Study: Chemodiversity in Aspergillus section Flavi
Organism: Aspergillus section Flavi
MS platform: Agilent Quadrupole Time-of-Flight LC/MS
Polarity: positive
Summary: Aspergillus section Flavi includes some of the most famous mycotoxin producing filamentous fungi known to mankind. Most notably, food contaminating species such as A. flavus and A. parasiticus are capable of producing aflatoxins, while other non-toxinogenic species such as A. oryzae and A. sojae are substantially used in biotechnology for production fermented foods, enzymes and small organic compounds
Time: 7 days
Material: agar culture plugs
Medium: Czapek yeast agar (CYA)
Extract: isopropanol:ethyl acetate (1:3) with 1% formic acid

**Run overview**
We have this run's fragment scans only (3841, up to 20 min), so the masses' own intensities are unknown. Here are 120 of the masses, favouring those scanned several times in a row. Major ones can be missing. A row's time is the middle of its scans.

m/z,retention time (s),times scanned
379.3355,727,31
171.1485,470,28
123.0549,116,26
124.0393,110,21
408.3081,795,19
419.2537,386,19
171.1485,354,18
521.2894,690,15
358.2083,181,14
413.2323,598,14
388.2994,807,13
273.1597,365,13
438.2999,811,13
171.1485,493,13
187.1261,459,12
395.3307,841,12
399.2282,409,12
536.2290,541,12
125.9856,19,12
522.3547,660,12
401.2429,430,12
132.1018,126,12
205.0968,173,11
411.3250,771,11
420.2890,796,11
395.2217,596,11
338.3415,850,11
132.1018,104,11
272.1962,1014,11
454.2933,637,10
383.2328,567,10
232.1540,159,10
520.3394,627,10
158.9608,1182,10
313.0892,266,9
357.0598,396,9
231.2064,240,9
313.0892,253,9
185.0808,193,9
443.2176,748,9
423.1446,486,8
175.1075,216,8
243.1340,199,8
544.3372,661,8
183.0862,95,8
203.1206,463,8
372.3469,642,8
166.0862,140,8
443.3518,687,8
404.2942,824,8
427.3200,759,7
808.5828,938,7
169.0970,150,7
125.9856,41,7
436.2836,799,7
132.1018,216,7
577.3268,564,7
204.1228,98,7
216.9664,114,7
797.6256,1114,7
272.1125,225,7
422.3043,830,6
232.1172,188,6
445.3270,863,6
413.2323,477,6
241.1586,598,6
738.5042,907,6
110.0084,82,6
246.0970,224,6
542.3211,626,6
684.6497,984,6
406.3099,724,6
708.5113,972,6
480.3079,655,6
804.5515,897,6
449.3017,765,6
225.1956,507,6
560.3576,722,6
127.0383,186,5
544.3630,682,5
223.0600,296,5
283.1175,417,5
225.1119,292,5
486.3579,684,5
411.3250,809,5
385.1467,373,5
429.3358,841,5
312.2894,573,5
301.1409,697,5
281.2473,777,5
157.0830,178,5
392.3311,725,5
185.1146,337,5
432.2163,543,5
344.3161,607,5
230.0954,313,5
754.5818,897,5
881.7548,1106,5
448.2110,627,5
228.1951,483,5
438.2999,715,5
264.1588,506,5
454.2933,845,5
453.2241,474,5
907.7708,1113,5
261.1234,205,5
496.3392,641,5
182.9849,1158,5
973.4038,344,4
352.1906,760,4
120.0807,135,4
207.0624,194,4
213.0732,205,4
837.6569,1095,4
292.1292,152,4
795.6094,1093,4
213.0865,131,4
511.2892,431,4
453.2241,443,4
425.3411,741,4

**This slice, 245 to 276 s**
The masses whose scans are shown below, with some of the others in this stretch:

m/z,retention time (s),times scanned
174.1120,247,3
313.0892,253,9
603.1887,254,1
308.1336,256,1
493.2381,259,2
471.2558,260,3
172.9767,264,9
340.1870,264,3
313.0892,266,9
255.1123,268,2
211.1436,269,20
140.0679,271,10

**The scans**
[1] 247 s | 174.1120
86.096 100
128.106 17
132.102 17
Tentatively N-acetyl-l-leucine, CC(=O)NC(CC(C)C)C(=O)O or a related isomer (C8H15NO3, [M+H]+). Estimated probability 0.63. Likely class: Carboxylic acids and derivatives.
Peak formulas, by exact mass:
- 86.096 C5H12N+ (C3H4O3 lost)
- 128.106 C7H14NO+ (CH2O2 lost)
- 132.102 C6H14NO2+ (C2H2O lost)

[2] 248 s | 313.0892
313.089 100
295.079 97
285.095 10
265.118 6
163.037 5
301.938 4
Likely formula C12H18O8 ([M+Na]+, ion C12H18NaO8+). Estimated probability 0.95.
Peak formulas, by exact mass:
- 163.037 C7H8NaO3+
- 285.095 C11H18NaO7+ (CO lost)
- 295.079 C12H16NaO7+ (H2O lost)
- 313.089 C12H18NaO8+ precursor

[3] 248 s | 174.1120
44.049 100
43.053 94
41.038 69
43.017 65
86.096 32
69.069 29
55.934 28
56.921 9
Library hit: N-acetyl-l-leucine; C8H15NO3; [M+H]+; CC(O)=NC(CC(C)C)C(=O)O. Stereochemistry is not determined. Compound class: Organic acids and derivatives / Carboxylic acids and derivatives.
Peak formulas, by exact mass:
- 41.038 C3H5+
- 43.017 C2H3O+
- 43.053 C3H7+
- 44.049 C2H6N+
- 69.069 C5H9+
- 86.096 C5H12N+ (C3H4O3 lost)

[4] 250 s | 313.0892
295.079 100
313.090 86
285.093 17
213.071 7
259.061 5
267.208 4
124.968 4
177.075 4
Likely formula C12H18O8 ([M+Na]+, ion C12H18NaO8+). Estimated probability 0.95.
Peak formulas, by exact mass:
- 177.075 C7H13O5+
- 285.093 C11H18NaO7+ (CO lost)
- 295.079 C12H16NaO7+ (H2O lost)
- 313.090 C12H18NaO8+ precursor

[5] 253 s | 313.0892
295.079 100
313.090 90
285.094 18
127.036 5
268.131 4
Ion formula C12H18NaO8+; adduct and structure open. Estimated probability 0.97.
Peak formulas, by exact mass:
- 127.036 C4H8NaO3+
- 285.094 C11H18NaO7+ (CO lost)
- 295.079 C12H16NaO7+ (H2O lost)
- 313.090 C12H18NaO8+ precursor

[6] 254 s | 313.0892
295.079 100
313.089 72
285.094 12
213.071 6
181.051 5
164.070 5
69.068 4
Best ion formula, uncertain: C12H18NaO8+. This scan alone may not settle the call. Estimated probability 0.69.
Peak formulas, by exact mass:
- 285.094 C11H18NaO7+ (CO lost)
- 295.079 C12H16NaO7+ (H2O lost)
- 313.089 C12H18NaO8+ precursor

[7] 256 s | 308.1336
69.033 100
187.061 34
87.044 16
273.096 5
Elutes with scan 2, and together they fit one molecule, C12H18O8, as [M+Na]+ there and [M+NH4]+ here. The ion is then C12H22NO8+.
Chance of each structure for C12H18O8 [M+NH4]+:
- 24% CC(CC(=O)O)OC(=O)CCC(=O)OC(C)CC(=O)O
- 76% something else
Peak formulas, by exact mass:
- 69.033 C4H5O+
- 87.044 C4H7O2+
- 187.061 C8H11O5+
- 273.096 C12H17O7+ (H2O + NH3 lost)

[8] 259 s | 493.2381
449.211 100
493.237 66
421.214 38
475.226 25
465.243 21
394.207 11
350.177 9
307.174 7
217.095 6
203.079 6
Best ion formula, uncertain: C20H34N6NaO7+. Estimated probability 0.57.
Peak formulas, by exact mass:
- 203.079 C9H12N2NaO2+
- 217.095 C10H14N2NaO2+
- 449.211 C18H30N6NaO6+ (C2H4O lost)
- 465.243 C19H34N6NaO6+ (CO lost)
- 475.226 C20H32N6NaO6+ (H2O lost)
- 493.237 C20H34N6NaO7+ precursor

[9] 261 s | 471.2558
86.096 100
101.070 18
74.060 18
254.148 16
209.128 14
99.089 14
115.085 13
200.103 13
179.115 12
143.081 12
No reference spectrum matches. No confident formula. By mass alone: 143.081 C6H11N2O2+, 86.096 C5H12N+, 74.060 C3H8NO+. Often a marker: 86.096 (leucine or isoleucine immonium); isomers are possible.

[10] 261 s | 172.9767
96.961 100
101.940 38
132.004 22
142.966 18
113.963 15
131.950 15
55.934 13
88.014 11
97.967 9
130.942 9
Likely inorganic or metal-containing ion. Estimated probability 0.80.

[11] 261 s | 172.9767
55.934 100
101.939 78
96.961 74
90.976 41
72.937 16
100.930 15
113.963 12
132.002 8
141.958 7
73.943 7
Likely inorganic or metal-containing ion. Estimated probability 0.80.

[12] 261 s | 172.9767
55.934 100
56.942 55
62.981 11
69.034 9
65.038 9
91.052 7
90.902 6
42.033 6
Likely inorganic or metal-containing ion. Estimated probability 0.80.

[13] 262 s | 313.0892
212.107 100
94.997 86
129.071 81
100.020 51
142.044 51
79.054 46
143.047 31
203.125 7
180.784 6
Best ion formula, uncertain: C12H18NaO8+. This scan alone may not settle the call.

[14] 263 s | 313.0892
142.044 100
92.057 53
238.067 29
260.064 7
Best ion formula, uncertain: C12H18NaO8+. This scan alone may not settle the call.

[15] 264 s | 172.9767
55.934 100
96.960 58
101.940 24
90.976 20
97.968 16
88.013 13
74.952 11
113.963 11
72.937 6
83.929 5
Likely inorganic or metal-containing ion. Estimated probability 0.80.

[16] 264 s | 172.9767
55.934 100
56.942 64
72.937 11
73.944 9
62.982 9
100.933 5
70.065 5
Likely inorganic or metal-containing ion. Estimated probability 0.80.

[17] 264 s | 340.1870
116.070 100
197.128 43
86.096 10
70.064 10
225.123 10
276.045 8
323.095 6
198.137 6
Tentatively CCC(C)C(NC(=O)C1CCC(=O)N1)C(=O)N1CCCC1C(=O)O or a related isomer (C16H25N3O5, [M+H]+). Estimated probability 0.59.
Peak formulas, by exact mass:
- 70.064 C4H8N+
- 86.096 C5H12N+
- 116.070 C5H10NO2+
- 197.128 C10H17N2O2+
- 225.123 C11H17N2O3+

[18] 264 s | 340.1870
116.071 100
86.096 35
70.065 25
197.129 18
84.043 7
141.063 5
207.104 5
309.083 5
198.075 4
Tentatively CCC(C)C(NC(=O)C1CCC(=O)N1)C(=O)N1CCCC1C(=O)O or a related isomer (C16H25N3O5, [M+H]+). Estimated probability 0.59.
Peak formulas, by exact mass:
- 70.065 C4H8N+
- 86.096 C5H12N+
- 116.071 C5H10NO2+
- 197.129 C10H17N2O2+

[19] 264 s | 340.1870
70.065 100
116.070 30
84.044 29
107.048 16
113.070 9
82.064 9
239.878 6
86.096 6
Best ion formula, uncertain: C16H26N3O5+. Estimated probability 0.61.
Chance of each structure for C16H25N3O5 [M+H]+:
- 27% CC(C)CC(NC(=O)C1CCC(=O)N1)C(=O)N1CCCC1C(=O)O
- 8% CCC(C)C(NC(=O)C1CCC(=O)N1)C(=O)N1CCCC1C(=O)O
- 65% something else
Peak formulas, by exact mass:
- 70.065 C4H8N+
- 84.044 C4H6NO+
- 86.096 C5H12N+
- 107.048 C7H7O+
- 113.070 C5H9N2O+
- 116.070 C5H10NO2+

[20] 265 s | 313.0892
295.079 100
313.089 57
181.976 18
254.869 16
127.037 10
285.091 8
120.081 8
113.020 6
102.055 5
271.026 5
Best ion formula, uncertain: C12H18NaO8+. Estimated probability 0.70.
Peak formulas, by exact mass:
- 113.020 C3H6NaO3+
- 127.037 C4H8NaO3+
- 295.079 C12H16NaO7+ (H2O lost)
- 313.089 C12H18NaO8+ precursor

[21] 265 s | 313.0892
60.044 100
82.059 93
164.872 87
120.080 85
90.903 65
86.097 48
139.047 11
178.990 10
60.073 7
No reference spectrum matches. No confident formula. By mass alone: 86.097 C5H12N+, 60.044 C2H6NO+. Often a marker: 86.097 (leucine or isoleucine immonium); isomers are possible.

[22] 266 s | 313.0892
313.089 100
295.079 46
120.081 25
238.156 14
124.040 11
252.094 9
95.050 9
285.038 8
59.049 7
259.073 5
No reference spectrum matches. No confident formula. Mass differences fit H2O to 295.079. By mass alone: 124.040 C6H6NO2+, 120.081 C8H10N+, 59.049 C3H7O+. Often a marker: 120.081 (phenylalanine immonium); isomers are possible.

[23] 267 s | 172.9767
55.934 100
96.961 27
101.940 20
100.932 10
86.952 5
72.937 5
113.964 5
Likely inorganic or metal-containing ion. Estimated probability 0.80.

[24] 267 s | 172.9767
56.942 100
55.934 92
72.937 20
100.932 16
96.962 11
Likely inorganic or metal-containing ion. Estimated probability 0.80.

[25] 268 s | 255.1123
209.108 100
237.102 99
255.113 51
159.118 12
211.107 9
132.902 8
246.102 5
Likely formula C15H14N2O2 ([M+H]+, ion C15H15N2O2+). Estimated probability 0.74.
Peak formulas, by exact mass:
- 209.108 C14H13N2+ (CH2O2 lost)
- 237.102 C15H13N2O+ (H2O lost)
- 255.113 C15H15N2O2+ precursor

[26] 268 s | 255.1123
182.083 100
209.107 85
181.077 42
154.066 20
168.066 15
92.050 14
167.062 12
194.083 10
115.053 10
Likely formula C15H14N2O2 ([M+H]+, ion C15H15N2O2+). Estimated probability 0.95.
Chance of each structure for C15H14N2O2 [M+H]+:
- 14% O=C(O)CCCc1nccc2c1[nH]c1ccccc12 (in silico)
- 4% CC(Cc1nccc2c1[nH]c1ccccc12)C(=O)O (in silico)
- 82% something else
Peak formulas, by exact mass:
- 92.050 C6H6N+
- 115.053 C9H7+
- 182.083 C12H10N2+•
- 194.083 C13H10N2+•
- 209.107 C14H13N2+ (CH2O2 lost)

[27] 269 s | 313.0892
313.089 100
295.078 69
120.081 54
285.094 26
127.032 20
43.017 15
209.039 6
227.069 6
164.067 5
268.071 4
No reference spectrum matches. No confident formula. Mass differences fit H2O to 295.078, CO to 285.094. By mass alone: 120.081 C8H10N+. Often a marker: 120.081 (phenylalanine immonium); isomers are possible.

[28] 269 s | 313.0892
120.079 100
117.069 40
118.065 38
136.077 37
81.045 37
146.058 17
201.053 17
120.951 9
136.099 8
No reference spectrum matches. No confident formula. By mass alone: 118.065 C8H8N+, 117.069 C9H9+, 81.045 C4H5N2+.

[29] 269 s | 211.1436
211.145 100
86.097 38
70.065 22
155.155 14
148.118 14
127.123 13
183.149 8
Tentatively Cyclo(proline-leucine), CC(C)CC1NC(=O)C2CCCN2C1=O or a related isomer (C11H18N2O2, [M+H]+). Estimated probability 0.61. Likely class: Carboxylic acids and derivatives.
Peak formulas, by exact mass:
- 70.065 C4H8N+
- 86.097 C5H12N+
- 127.123 C7H15N2+ (C4H4O2 lost)
- 183.149 C10H19N2O+ (CO lost)
- 211.145 C11H19N2O2+ precursor

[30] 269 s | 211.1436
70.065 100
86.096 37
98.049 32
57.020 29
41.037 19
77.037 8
Tentatively Cyclo(proline-leucine), CC(C)CC1NC(=O)C2CCCN2C1=O or a related isomer (C11H18N2O2, [M+H]+). Estimated probability 0.52. Likely class: Carboxylic acids and derivatives.
Peak formulas, by exact mass:
- 70.065 C4H8N+
- 86.096 C5H12N+

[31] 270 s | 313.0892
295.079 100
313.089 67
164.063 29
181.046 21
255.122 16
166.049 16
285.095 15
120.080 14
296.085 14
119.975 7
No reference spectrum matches. No confident formula. Mass differences fit H2O to 295.079, CO to 285.095, C5H8O4 to 181.046. By mass alone: 120.080 C8H10N+.

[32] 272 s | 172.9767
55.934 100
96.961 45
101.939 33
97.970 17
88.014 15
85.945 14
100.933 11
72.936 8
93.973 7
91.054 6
Likely inorganic or metal-containing ion. Estimated probability 0.80.

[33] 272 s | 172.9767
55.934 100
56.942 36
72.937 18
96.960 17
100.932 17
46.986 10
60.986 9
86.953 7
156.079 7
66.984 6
Likely inorganic or metal-containing ion. Estimated probability 0.80.

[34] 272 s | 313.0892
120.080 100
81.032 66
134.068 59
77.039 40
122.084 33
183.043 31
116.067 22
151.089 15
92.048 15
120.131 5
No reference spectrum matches. No confident formula. By mass alone: 120.080 C8H10N+, 77.039 C6H5+. Often a marker: 120.080 (phenylalanine immonium); isomers are possible.

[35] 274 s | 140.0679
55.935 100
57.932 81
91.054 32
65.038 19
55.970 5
Best ion formula, uncertain: C5H11NNaO2+. This scan alone may not settle the call. Much of the strong signal is not assigned to this ion.

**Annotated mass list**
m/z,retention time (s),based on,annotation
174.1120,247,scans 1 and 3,"putatively N-acetyl-l-leucine or an isomer, C8H15NO3 [M+H]+"
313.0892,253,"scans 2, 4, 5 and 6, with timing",probably [M+Na]+ of the molecule that gives 308.1336 (C12H18O8)
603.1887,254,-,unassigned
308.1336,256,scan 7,probably C12H18O8 [M+NH4]+
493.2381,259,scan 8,tentatively C20H34N6NaO7+
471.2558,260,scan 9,unassigned
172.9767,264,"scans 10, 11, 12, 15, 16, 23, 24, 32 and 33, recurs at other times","probably an inorganic or metal-containing ion (perhaps background, or a peak's tail)"
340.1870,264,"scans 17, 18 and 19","tentatively CCC(C)C(NC(=O)C1CCC(=O)N1)C(=O)N1CCCC1C(=O)O or an isomer, C16H25N3O5 [M+H]+"
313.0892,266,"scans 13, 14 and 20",tentatively C12H18NaO8+
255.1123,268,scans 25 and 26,probably C15H14N2O2 [M+H]+
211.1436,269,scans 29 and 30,"tentatively Cyclo(proline-leucine) or an isomer, C11H18N2O2 [M+H]+"
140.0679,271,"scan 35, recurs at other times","tentatively C5H11NNaO2+ (the spectrum may be mixed) (perhaps background, or a peak's tail)"

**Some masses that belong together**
- At 256 s, 2 masses probably come from one molecule, C12H18O8: 308.1336 [M+NH4]+ and 313.0892 [M+Na]+.